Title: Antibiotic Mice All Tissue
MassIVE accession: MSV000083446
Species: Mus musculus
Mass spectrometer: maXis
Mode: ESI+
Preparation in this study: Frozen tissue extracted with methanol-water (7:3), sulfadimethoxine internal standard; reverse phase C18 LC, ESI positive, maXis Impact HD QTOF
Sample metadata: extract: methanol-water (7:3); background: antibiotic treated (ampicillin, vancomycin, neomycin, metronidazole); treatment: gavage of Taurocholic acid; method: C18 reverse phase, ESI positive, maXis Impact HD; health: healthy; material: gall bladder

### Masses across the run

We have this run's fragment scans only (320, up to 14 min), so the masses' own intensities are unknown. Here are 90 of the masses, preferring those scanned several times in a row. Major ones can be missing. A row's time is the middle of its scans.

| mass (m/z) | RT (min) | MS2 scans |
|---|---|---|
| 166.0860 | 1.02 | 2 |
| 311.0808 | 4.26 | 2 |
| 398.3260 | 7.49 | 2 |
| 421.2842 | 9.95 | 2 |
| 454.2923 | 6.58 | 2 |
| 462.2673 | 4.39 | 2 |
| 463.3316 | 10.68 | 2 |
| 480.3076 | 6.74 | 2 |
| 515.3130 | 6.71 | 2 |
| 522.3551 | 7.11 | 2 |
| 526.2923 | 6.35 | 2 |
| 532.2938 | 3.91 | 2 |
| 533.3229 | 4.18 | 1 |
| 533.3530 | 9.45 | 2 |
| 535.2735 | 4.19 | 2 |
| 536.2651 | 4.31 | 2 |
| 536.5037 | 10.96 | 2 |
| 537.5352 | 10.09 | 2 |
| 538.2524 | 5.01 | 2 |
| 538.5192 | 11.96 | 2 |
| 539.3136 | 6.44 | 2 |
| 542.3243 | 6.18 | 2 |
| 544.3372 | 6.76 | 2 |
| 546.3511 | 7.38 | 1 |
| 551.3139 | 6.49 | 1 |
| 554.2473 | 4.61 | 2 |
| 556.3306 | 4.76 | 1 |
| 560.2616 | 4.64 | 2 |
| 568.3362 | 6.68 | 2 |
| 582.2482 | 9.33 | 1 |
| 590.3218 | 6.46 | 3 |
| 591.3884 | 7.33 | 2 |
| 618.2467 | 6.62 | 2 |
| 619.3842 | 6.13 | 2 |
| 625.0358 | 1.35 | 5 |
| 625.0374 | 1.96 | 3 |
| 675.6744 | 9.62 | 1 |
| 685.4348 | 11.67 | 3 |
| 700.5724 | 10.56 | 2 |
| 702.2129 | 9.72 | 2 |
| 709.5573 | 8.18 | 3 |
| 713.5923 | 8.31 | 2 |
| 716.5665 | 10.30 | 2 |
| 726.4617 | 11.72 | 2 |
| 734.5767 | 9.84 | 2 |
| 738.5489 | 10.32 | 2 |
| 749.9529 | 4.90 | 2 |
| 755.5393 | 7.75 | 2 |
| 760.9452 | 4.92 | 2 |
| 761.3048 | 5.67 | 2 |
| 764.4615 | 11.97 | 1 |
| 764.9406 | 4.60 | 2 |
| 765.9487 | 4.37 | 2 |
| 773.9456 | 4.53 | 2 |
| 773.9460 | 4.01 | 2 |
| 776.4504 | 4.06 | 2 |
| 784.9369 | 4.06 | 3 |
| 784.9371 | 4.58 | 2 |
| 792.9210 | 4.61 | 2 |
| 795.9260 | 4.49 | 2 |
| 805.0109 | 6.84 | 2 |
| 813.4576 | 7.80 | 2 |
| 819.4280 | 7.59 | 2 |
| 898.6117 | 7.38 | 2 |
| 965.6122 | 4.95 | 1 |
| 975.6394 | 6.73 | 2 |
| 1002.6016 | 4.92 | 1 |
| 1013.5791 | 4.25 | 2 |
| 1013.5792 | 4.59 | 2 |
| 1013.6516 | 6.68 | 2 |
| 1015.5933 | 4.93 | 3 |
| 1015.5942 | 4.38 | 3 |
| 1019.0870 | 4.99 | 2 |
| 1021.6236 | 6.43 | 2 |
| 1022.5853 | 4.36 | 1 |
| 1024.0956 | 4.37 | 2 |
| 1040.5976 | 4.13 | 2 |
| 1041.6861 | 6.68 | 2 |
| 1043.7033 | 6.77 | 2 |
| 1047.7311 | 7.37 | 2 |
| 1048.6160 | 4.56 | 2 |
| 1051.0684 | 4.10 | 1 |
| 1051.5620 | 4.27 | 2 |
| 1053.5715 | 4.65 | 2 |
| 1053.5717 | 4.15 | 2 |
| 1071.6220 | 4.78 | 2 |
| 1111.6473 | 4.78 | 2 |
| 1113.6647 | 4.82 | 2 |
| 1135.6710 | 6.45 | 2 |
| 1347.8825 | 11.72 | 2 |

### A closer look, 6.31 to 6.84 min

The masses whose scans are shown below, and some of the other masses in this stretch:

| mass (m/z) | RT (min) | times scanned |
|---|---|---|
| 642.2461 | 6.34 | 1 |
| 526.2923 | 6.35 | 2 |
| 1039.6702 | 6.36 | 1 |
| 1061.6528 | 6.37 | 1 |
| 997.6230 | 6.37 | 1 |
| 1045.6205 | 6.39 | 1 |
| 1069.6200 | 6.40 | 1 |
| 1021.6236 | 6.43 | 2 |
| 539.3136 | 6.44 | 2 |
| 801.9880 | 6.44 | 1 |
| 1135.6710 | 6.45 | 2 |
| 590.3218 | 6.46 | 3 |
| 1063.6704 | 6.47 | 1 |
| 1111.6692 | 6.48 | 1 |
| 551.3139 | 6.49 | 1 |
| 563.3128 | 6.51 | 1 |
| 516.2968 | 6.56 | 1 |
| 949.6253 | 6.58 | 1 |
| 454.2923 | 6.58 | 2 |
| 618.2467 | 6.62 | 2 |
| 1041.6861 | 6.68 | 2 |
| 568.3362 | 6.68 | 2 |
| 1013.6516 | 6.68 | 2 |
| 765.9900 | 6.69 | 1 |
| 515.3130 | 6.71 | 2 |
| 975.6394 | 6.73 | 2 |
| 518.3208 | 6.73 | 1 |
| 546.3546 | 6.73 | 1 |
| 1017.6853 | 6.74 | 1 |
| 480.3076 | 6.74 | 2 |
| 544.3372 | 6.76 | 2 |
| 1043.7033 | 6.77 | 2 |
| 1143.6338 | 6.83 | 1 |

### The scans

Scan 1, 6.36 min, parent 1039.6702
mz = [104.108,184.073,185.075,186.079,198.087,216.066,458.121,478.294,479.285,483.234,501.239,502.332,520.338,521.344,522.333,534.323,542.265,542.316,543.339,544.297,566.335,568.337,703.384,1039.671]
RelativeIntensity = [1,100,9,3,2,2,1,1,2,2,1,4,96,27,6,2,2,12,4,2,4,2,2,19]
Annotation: Ion formula probably C52H101N2O14P2+. Some main peaks are unassigned, so the spectrum may be mixed.

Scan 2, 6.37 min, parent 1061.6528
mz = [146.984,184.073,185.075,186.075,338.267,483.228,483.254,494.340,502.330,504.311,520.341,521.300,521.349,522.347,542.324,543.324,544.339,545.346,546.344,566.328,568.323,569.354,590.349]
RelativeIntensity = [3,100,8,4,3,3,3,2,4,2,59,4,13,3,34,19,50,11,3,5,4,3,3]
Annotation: Ion formula probably C52H100N2NaO14P2+. Some main peaks are unassigned, so the spectrum may be mixed.

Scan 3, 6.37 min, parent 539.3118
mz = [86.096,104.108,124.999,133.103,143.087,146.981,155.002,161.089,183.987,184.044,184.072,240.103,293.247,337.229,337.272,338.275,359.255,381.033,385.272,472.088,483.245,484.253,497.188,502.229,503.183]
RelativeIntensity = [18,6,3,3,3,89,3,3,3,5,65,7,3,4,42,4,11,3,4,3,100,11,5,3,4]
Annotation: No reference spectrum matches. No formula scored well. Fragments with one fitting formula: 104.108 C5H14NO+, 86.096 C5H12N+.

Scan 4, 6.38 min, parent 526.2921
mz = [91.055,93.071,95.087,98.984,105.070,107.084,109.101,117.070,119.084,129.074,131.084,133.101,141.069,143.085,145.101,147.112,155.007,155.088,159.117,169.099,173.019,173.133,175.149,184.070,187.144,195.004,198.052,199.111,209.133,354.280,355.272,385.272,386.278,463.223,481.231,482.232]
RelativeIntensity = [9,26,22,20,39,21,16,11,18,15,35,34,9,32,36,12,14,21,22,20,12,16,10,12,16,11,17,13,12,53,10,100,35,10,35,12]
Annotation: The ion is C27H45NO7P+.

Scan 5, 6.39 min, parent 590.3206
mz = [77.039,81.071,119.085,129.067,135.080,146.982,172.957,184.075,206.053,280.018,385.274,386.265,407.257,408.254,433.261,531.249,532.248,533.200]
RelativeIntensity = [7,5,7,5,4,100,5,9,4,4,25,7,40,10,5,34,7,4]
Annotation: Fragments: 531.249 C27H41NaO7P+, 385.274 C25H37O3+, 184.075 C12H10NO+, 146.982 C2H5NaO4P+. A weak lead: LPC 22:6, C30H50NO7P, [M+Na]+.

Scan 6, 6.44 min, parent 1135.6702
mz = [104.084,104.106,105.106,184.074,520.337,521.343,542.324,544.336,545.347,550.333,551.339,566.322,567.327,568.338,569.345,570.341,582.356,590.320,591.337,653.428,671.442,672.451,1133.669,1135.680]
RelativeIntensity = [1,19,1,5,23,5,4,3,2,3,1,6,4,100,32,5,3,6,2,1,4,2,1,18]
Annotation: Elutes with scan 5, and the two masses fit one molecule, C30H50NO7P, as [M+Na]+ there and [2M+H]+ here. The ion is then C60H101N2O14P2+.

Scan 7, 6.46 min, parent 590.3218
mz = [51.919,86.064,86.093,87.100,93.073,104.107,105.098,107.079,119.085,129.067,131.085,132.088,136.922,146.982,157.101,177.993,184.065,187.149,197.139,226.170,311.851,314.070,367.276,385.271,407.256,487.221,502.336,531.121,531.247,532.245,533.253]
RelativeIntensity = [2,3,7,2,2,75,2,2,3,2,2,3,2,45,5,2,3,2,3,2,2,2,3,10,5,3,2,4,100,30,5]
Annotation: Fragments: 531.247 C27H41NaO7P+, 146.982 C2H5NaO4P+, 104.107 C5H14NO+. A weak lead: LPC 22:6, C30H50NO7P, [M+Na]+.

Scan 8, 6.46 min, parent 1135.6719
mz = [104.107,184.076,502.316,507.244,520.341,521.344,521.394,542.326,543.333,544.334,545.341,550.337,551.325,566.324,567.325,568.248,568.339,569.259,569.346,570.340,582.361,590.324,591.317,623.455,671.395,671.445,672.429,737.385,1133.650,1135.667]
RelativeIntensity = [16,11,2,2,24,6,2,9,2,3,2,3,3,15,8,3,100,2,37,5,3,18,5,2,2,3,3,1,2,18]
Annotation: Comes out with scan 5, and the two masses fit one molecule, C30H50NO7P, as [M+Na]+ there and [2M+H]+ here. So this ion is probably C60H101N2O14P2+.

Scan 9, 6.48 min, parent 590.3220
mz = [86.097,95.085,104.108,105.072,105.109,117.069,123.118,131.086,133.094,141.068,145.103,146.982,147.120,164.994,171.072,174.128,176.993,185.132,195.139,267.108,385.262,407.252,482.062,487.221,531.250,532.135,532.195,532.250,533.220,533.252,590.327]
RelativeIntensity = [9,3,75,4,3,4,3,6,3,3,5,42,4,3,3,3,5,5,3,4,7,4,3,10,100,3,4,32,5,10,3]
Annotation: Assigned product ions: 531.250 C27H41NaO7P+, 487.221 C25H37NaO6P+, 176.993 C3H7NaO5P+, 146.982 C2H5NaO4P+, 131.086 C10H11+, 86.097 C5H12N+. A weak lead: LPC 22:6, C30H50NO7P, [M+Na]+.

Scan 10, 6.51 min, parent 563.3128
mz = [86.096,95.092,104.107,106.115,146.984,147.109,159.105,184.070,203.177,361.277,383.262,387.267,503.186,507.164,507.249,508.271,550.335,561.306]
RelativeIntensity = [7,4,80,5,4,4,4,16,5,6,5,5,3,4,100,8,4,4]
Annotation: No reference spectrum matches. No formula scored well. Losses from the precursor: C4H8 to 507.249. Fragments with one fitting formula: 104.107 C5H14NO+, 86.096 C5H12N+. Possible markers: 104.107 (choline).

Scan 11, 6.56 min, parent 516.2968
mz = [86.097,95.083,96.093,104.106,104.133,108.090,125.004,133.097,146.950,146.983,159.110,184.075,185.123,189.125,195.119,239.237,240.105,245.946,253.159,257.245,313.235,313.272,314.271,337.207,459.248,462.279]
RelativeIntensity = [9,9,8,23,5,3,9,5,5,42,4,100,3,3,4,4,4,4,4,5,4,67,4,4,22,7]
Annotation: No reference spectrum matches. No formula scored well. Fragments with one fitting formula: 133.097 C5H13N2O2+, 104.106 C5H14NO+, 86.097 C5H12N+. Possible markers: 104.106 (choline).

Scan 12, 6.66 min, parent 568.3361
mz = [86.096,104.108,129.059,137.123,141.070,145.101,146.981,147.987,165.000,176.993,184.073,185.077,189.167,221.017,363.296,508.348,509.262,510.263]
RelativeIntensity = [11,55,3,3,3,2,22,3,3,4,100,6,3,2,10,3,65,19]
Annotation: Assigned ions: 509.262 C25H43NaO7P+, 146.981 C2H5NaO4P+. Ion formula probably C28H52NNaO7P+. Class: Glycerophospholipids.

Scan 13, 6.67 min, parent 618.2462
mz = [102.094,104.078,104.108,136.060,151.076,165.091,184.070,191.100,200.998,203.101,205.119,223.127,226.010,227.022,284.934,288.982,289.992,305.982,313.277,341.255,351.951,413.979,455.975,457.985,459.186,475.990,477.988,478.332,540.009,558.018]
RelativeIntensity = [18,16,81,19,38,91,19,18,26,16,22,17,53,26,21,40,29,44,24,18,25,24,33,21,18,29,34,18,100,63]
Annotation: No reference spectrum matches. No formula scored well. Fragments with one fitting formula: 151.076 C9H11O2+, 104.108 C5H14NO+. Possible markers: 104.108 (choline).

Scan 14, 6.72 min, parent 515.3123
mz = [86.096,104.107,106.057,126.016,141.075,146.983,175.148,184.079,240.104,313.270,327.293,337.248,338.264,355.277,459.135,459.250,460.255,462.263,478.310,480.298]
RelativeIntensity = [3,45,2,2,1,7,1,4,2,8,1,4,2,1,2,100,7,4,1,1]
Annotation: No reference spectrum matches. No formula scored well. Losses from the precursor: C4H8 to 459.250. Fragments with one fitting formula: 104.107 C5H14NO+. Possible markers: 104.107 (choline).

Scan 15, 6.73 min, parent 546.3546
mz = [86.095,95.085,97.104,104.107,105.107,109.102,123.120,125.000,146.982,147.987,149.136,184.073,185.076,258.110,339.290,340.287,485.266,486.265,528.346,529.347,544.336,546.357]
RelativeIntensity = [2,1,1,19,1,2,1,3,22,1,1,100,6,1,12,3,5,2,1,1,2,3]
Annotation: Fragments: 339.290 C21H39O3+, 184.073 C5H15NO4P+, 104.107 C5H14NO+. A weak lead: LPC 20:3, C28H52NO7P, [M+H]+.

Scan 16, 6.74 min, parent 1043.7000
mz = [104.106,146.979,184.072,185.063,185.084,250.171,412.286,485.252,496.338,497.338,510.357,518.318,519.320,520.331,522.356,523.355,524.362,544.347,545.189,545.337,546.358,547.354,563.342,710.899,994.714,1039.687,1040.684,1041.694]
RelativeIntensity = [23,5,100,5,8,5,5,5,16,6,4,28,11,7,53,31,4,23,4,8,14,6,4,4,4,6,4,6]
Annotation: The ion is C52H105N2O14P2+. This scan alone may not settle the call.

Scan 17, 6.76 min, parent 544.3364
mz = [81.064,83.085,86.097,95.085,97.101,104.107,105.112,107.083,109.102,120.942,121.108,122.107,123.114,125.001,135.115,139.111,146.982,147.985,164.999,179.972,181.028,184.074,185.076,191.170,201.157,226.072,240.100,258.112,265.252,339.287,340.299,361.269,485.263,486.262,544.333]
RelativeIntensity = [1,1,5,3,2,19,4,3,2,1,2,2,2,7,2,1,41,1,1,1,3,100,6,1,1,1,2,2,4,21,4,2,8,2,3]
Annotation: The ion is C26H52NNaO7P+.

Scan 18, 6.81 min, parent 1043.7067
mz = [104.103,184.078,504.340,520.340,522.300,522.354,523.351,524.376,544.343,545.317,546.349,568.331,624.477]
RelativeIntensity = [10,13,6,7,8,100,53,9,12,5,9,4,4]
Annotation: The ion is C52H105N2O14P2+. Some main peaks are unassigned, so the spectrum may be mixed.

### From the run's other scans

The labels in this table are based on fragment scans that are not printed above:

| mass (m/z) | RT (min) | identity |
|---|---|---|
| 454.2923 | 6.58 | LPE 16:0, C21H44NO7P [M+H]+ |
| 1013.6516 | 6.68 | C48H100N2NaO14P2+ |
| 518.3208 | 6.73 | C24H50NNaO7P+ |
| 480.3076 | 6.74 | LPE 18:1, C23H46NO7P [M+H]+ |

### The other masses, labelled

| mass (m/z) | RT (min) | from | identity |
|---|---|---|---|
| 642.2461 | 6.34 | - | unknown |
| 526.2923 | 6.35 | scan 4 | probably C27H45NO7P+ |
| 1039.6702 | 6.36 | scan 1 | tentatively C52H101N2O14P2+ (the spectrum may be mixed) |
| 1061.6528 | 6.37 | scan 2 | tentatively C52H100N2NaO14P2+ (the spectrum may be mixed) |
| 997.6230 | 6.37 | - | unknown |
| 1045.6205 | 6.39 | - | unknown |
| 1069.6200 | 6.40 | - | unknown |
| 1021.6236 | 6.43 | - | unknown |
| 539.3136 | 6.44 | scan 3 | unknown |
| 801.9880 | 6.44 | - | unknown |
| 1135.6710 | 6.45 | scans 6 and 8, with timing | probably [2M+H]+ of the molecule that gives 590.3218 (tentatively LPC 22:6) |
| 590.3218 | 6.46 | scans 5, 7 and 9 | tentatively LPC 22:6, C30H50NO7P [M+Na]+ |
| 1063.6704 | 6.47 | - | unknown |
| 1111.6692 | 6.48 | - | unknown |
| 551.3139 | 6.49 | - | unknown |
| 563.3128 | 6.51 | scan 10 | unknown |
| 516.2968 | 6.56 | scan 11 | unknown |
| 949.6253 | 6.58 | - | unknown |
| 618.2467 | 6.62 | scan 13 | unknown |
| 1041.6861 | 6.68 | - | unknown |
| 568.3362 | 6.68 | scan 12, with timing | probably [M+Na]+ of the molecule that gives 546.3546 (tentatively LPC 20:3) |
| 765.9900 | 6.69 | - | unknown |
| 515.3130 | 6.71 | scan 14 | unknown |
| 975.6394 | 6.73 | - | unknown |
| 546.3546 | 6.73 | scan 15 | tentatively LPC 20:3, C28H52NO7P [M+H]+ |
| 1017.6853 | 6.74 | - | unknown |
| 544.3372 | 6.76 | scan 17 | probably C26H52NNaO7P+ |
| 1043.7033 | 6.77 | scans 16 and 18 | probably C52H105N2O14P2+ |
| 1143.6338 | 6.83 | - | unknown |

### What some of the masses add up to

- At 6.46 min, 2 masses probably come from one molecule, tentatively LPC 22:6 (C30H50NO7P): 590.3218 [M+Na]+ and 1135.6710 [2M+H]+.
- At 6.73 min, 2 masses probably come from one molecule, tentatively LPC 20:3 (C28H52NO7P): 546.3546 [M+H]+ and 568.3362 [M+Na]+.